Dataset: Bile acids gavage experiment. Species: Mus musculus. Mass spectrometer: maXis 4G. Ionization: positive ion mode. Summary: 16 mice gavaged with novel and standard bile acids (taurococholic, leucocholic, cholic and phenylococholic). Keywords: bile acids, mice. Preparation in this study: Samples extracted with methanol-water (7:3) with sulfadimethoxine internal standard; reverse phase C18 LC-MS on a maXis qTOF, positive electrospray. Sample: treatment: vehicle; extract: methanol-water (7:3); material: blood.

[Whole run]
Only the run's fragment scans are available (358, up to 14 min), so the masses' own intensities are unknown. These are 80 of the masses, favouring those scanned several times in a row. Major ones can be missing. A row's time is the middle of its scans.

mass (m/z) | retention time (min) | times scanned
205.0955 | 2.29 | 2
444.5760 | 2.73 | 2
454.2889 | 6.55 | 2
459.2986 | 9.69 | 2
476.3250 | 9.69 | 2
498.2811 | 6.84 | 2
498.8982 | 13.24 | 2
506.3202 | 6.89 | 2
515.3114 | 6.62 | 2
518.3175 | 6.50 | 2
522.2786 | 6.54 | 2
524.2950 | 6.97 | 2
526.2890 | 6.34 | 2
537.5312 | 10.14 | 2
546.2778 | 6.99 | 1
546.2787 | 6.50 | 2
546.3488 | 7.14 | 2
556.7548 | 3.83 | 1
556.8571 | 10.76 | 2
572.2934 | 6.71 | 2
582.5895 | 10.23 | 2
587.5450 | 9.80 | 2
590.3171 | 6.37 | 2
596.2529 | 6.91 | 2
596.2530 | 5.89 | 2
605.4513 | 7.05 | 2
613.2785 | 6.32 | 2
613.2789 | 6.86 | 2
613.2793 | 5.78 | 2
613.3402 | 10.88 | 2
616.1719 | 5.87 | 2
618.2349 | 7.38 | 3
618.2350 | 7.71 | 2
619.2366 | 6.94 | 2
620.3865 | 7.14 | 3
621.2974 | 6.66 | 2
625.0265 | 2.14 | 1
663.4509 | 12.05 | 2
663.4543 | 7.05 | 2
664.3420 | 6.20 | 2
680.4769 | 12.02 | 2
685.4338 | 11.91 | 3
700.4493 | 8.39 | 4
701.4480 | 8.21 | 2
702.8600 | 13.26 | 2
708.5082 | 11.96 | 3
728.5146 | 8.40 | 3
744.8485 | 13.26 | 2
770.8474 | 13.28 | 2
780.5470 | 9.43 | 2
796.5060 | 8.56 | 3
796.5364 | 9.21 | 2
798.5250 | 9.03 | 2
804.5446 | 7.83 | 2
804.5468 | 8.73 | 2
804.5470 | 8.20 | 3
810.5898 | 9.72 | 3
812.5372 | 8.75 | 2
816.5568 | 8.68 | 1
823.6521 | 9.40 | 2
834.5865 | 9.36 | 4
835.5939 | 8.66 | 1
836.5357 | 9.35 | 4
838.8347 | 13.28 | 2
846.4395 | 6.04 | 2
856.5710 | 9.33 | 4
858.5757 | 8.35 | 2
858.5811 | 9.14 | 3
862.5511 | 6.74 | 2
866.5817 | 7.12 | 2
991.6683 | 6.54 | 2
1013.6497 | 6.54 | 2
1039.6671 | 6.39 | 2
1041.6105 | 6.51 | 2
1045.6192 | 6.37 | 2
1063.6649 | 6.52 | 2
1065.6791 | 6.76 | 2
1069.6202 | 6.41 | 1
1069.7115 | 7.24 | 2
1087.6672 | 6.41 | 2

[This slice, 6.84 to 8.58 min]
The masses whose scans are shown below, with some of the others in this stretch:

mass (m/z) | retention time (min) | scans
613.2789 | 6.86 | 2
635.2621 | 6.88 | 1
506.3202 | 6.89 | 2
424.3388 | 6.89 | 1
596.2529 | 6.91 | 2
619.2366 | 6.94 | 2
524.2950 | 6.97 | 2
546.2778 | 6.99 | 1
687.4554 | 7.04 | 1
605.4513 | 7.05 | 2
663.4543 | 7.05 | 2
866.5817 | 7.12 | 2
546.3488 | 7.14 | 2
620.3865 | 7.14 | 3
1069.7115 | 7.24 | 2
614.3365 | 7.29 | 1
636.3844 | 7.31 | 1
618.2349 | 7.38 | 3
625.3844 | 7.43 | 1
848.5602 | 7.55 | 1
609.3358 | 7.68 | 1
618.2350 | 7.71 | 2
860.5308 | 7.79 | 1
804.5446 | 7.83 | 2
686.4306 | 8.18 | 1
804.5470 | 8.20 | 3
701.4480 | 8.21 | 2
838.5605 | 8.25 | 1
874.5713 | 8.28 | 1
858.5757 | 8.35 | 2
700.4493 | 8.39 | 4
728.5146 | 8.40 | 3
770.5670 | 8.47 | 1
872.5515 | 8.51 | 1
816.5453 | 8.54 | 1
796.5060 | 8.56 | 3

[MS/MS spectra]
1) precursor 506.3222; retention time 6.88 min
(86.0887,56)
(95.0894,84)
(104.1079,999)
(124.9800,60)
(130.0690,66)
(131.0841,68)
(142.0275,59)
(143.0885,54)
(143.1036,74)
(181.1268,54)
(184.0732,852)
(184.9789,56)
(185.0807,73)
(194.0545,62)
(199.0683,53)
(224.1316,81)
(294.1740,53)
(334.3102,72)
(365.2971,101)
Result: Tentative composition C25H49NO7P+. Class: Glycerophospholipids.
Peaks:
- 104.1079 = C5H14NO+
- 142.0275 = C2H9NO4P+
- 185.0807 = C9H13O4+
- 334.3102 = C22H40NO+

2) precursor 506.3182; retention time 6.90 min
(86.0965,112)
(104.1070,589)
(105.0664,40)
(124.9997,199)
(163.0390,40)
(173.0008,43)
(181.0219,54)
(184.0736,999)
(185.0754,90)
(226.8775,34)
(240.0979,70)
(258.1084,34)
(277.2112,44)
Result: LPC 17:2, C25H48NO7P, [M+H]+; lysophosphatidylcholine by its class-specific fragments.
Peaks:
- 86.0965 = C5H12N+
- 104.1070 = C5H14NO+
- 124.9997 = C2H6O4P+
- 163.0390 = C9H7O3+
- 173.0008 = C6H6O4P+

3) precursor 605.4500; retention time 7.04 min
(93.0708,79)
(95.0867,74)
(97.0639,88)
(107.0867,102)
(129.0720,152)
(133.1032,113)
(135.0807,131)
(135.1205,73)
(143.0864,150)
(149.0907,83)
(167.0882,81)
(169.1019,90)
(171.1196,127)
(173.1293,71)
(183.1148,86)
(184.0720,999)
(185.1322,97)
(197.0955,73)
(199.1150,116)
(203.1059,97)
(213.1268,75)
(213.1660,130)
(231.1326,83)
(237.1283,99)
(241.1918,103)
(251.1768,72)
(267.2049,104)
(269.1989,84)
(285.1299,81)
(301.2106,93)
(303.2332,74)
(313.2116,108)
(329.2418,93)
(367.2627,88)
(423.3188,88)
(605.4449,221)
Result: By mass alone: 169.1019 C13H13+, 143.0864 C11H11+, 107.0867 C8H11+, 95.0867 C7H11+, 93.0708 C7H9+.

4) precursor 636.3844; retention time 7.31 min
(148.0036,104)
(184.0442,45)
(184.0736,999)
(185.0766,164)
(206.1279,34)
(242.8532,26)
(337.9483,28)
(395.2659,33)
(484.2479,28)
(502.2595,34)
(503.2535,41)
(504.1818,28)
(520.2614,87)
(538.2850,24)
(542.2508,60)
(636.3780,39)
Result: Tentative composition C31H59NO10P+.

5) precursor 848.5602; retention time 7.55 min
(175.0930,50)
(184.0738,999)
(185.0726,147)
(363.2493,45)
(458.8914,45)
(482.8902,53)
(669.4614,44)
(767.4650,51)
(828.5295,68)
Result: Tentative composition C44H83NO12P+. Class: Glycerophospholipids.
Structure candidates for C44H82NO12P [M+H]+, most likely first:
- 0.12 CCCCCCCCCCCCCCCC(=O)OC(COC(=O)CCCCC(=O)CC1C(O)CC(O)C1C=CC(O)CCCCC)COP(=O)([O-])OCC[N+](C)(C)C
- 0.04 CCCCCCCCCCCCCCCC(=O)OCC(COP(=O)([O-])OCC[N+](C)(C)C)OC(=O)CCCC=CCC1C(O)CC(O)OC1C=CC(O)CCCCC
- 0.03 CCCCCCCCCCCCCCCC(=O)OCC(COP(=O)([O-])OCC[N+](C)(C)C)OC(=O)CCCCC(=O)CC1C(O)CC(O)C1C=CC(O)CCCCC
- 0.81 not listed

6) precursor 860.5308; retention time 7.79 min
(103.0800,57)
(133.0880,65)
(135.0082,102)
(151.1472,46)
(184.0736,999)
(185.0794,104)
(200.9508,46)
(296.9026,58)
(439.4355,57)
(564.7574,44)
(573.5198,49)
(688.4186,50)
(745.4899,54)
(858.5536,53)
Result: Tentative composition C46H80NNaO10P+. This ion alone may not settle the call.

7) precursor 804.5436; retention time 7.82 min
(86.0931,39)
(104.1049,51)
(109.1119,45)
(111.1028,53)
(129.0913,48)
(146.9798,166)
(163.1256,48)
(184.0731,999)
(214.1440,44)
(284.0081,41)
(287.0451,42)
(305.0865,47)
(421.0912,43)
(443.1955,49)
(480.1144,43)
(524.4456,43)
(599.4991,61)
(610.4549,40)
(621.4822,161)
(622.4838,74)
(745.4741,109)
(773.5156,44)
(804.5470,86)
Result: Lipid PC 38:7 (C46H78NO8P, [M+H]+); chains and positions are not fixed.
Peaks:
- 129.0913 = C7H13O2+
- 214.1440 = C11H20NO3+
- 287.0451 = C15H12O4P+
- 773.5156 = C45H74O8P+
- 804.5470 = C46H79NO8P+ (precursor)

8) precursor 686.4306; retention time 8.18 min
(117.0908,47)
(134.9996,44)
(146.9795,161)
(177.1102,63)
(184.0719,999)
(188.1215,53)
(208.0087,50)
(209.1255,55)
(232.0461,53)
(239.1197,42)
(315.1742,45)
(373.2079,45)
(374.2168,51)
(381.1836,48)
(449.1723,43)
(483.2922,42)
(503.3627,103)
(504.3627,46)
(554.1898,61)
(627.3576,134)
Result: Ion formula C34H66NNaO9P+; adduct and structure open. Class: Glycerophospholipids.
Peaks:
- 117.0908 = C6H13O2+
- 146.9795 = C3HNO6+•
- 381.1836 = C18H31NaO5P+

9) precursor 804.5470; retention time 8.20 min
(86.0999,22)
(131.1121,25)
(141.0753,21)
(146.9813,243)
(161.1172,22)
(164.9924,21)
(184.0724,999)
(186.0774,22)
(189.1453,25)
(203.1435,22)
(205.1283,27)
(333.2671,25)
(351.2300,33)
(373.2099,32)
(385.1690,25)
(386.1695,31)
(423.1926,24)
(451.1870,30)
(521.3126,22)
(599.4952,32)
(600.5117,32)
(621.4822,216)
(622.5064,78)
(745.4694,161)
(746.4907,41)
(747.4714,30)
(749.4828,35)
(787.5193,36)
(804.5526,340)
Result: Ion formula C44H80NNaO8P+; adduct and structure open. Class: Glycerophospholipids.
Peaks:
- 146.9813 = C2H5NaO4P+
- 804.5526 = C44H80NNaO8P+ (precursor)

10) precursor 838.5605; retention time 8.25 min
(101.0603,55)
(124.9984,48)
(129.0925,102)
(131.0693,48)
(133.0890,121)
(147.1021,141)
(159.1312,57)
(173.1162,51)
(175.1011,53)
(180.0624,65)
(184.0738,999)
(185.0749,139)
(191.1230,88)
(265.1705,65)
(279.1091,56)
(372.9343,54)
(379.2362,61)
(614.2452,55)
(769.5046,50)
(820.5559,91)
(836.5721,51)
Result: Tentative composition C46H81NO10P+. Class: Glycerophospholipids. A better scan would help confirm this.
Peaks:
- 101.0603 = C5H9O2+
- 131.0693 = C6H11O3+
- 133.0890 = C9H11N+•
- 147.1021 = C7H15O3+
- 173.1162 = C9H17O3+
- 769.5046 = C42H74O10P+
- 820.5559 = C46H79NO9P+

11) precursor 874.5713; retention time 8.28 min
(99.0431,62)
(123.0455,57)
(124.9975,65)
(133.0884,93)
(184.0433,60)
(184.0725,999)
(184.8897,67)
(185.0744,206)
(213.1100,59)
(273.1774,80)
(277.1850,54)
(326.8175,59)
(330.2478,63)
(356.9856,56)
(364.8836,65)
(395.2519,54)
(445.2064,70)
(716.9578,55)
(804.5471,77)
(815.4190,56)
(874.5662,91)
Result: Tentative composition C46H85NO12P+.
Peaks:
- 99.0431 = C5H7O2+
- 123.0455 = C7H7O2+
Structure candidates for C46H84NO12P [M+H]+, most likely first:
- 0.06 CCCCCCCCC=CCCCCCCCC(=O)OCC(COP(=O)([O-])OCC[N+](C)(C)C)OC(=O)CCCC=CCC1C(O)CC(O)OC1C=CC(O)CCCCC
- 0.05 CCCCCCCCCCCCCCCCCC(=O)OCC(COP(=O)([O-])OCC[N+](C)(C)C)OC(=O)CCCC=CCC1C2CC(OO2)C1C=CC(CCCCC)OO
- 0.89 not listed

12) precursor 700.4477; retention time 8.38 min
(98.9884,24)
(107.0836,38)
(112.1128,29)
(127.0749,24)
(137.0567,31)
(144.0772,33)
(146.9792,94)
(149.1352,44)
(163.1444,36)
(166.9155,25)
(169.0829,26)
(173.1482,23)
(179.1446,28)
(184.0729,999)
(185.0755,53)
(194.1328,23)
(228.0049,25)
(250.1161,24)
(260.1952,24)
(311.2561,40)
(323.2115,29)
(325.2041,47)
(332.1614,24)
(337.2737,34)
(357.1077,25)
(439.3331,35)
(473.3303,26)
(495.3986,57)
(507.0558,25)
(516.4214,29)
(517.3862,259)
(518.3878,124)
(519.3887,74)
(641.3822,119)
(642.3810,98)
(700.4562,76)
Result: Ion formula C35H68NNaO9P+; adduct and structure open. Class: Glycerophospholipids.
Peaks:
- 495.3986 = C30H56O3P+
- 641.3822 = C32H59NaO9P+
- 700.4562 = C35H68NNaO9P+ (precursor)

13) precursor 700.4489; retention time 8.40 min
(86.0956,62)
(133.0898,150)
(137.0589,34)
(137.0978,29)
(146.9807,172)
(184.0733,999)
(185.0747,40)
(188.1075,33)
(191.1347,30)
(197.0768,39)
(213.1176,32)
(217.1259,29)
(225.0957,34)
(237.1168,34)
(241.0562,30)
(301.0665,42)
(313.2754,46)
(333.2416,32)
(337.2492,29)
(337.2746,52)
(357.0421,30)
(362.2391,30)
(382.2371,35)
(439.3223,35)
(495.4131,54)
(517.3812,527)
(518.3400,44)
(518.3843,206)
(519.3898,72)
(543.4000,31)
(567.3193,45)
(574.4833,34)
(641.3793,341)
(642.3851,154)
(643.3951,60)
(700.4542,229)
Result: Ion formula C35H68NNaO9P+; adduct and structure open.
Peaks:
- 86.0956 = C5H12N+
- 133.0898 = C9H11N+•
- 146.9807 = C3HNO6+•
- 313.2754 = C19H37O3+
- 337.2746 = C21H37O3+
- 641.3793 = C32H59NaO9P+
- 643.3951 = C32H61NaO9P+
- 700.4542 = C35H68NNaO9P+ (precursor)

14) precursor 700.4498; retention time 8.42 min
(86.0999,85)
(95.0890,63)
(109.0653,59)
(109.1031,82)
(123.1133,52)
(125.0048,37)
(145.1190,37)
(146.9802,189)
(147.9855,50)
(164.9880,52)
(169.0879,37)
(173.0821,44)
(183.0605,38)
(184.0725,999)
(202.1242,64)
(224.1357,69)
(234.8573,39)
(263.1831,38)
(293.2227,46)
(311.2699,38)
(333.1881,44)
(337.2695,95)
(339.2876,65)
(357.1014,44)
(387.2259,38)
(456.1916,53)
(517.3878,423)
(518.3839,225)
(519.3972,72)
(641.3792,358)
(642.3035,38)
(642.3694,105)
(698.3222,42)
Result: Ion formula C35H68NNaO9P+; adduct and structure open. Class: Glycerophospholipids.
Peaks:
- 109.0653 = C7H9O+
- 146.9802 = C3HNO6+•
- 173.0821 = C8H13O4+
- 202.1242 = C13H16NO+
- 337.2695 = C19H38NaO3+
- 518.3839 = C29H53NNaO5+
- 641.3792 = C32H59NaO9P+

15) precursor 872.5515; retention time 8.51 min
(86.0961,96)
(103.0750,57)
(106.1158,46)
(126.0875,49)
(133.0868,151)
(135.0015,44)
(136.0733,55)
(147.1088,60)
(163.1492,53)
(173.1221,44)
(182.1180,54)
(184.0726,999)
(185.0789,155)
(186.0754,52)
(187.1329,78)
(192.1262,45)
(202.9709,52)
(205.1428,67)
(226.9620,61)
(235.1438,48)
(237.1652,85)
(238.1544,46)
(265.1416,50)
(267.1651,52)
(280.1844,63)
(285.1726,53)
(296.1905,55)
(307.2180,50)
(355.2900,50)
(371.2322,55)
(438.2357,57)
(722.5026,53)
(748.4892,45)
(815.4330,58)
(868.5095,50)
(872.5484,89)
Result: By mass alone: 163.1492 C12H19+, 133.0868 C6H13O3+, 86.0961 C5H12N+. Commonly read as 133.0868 (polyethylene glycol unit), though other structures fit.

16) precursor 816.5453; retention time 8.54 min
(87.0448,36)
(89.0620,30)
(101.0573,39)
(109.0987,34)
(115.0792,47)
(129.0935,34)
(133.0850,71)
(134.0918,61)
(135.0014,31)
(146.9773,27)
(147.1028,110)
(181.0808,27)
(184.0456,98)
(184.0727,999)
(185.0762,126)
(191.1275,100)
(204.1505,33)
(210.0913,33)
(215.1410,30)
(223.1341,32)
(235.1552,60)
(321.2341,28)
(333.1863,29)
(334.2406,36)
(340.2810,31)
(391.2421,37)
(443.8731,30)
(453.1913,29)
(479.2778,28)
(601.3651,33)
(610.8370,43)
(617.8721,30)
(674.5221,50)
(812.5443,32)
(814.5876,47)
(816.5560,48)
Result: Tentative composition C47H79NO8P+.
Peaks:
- 147.1028 = C7H15O3+
- 191.1275 = C9H19O4+
- 235.1552 = C11H23O5+
- 816.5560 = C47H79NO8P+ (precursor)

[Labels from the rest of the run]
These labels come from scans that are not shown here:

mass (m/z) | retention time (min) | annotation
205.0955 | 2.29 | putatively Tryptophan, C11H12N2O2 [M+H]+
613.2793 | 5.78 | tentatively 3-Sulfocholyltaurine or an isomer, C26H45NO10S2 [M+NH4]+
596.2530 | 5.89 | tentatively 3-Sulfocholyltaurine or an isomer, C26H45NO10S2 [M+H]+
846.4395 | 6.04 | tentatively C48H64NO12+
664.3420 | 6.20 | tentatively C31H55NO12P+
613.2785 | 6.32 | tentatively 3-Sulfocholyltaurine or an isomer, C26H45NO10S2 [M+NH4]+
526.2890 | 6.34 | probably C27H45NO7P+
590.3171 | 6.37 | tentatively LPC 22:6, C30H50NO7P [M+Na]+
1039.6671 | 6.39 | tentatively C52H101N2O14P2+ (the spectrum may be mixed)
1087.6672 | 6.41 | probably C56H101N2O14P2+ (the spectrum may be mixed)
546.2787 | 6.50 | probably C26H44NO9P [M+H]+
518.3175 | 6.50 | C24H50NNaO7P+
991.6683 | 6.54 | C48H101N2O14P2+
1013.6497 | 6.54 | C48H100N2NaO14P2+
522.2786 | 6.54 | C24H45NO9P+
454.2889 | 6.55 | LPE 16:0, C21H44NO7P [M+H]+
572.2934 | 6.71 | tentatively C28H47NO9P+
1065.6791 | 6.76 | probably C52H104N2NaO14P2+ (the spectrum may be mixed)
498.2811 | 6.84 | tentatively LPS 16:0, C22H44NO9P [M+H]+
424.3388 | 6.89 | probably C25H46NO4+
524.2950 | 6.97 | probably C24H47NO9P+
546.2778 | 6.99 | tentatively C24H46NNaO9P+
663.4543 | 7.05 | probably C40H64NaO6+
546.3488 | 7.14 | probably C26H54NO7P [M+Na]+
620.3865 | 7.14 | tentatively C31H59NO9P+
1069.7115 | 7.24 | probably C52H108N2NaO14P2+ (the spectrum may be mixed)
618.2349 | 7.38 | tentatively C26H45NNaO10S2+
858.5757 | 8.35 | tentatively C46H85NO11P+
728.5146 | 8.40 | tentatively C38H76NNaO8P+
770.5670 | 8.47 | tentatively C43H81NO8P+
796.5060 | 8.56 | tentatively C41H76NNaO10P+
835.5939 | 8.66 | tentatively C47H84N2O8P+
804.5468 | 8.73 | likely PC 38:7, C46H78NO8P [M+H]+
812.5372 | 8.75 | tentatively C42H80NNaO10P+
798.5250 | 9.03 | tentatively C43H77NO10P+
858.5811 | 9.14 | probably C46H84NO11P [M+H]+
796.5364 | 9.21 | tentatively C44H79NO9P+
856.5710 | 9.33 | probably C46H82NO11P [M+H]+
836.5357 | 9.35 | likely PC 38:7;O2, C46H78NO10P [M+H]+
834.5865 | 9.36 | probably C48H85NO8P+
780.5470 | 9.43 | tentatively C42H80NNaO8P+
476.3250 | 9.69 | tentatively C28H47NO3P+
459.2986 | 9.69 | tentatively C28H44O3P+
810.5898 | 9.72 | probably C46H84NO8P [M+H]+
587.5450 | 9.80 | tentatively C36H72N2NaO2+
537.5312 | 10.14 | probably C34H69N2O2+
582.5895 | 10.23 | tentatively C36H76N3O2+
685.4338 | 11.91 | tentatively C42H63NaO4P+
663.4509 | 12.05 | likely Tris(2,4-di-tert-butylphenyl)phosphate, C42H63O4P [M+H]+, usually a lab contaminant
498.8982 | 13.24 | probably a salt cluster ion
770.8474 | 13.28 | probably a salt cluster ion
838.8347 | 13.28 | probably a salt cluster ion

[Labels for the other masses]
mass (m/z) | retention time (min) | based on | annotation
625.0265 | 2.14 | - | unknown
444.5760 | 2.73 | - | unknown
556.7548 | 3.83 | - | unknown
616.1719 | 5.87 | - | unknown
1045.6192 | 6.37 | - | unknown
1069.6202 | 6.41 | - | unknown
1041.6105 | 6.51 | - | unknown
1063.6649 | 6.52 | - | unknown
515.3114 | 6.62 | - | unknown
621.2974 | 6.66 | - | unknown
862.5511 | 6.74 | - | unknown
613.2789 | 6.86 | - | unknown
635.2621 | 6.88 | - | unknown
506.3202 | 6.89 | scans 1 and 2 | LPC 17:2, C25H48NO7P [M+H]+
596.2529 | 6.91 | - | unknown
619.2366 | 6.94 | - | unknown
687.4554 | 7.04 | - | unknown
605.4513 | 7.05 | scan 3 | unknown
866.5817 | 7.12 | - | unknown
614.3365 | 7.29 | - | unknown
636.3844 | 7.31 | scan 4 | tentatively C31H59NO10P+
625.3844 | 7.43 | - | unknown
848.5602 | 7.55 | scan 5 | tentatively C44H83NO12P+
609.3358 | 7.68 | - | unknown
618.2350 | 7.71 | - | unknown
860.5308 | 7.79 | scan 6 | tentatively C46H80NNaO10P+
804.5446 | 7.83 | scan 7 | PC 38:7, C46H78NO8P [M+H]+
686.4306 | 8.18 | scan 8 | C34H66NNaO9P+
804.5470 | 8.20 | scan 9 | C44H80NNaO8P+
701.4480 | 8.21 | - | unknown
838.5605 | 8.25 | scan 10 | tentatively C46H81NO10P+
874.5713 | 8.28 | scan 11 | tentatively C46H85NO12P+
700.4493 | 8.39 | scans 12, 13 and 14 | C35H68NNaO9P+
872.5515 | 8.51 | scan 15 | unknown
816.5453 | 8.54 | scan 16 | tentatively C47H79NO8P+
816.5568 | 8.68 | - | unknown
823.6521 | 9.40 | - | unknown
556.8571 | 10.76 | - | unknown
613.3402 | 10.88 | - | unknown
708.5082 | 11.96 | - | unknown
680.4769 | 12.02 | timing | probably [M+NH4]+ of the molecule that gives 663.4509 (likely Tris(2,4-di-tert-butylphenyl)phosphate), usually a lab contaminant
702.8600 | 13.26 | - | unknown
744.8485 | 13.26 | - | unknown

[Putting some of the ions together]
- At 12.05 min, 2 masses probably come from one molecule, likely Tris(2,4-di-tert-butylphenyl)phosphate (C42H63O4P), usually a lab contaminant: 663.4509 [M+H]+ and 680.4769 [M+NH4]+.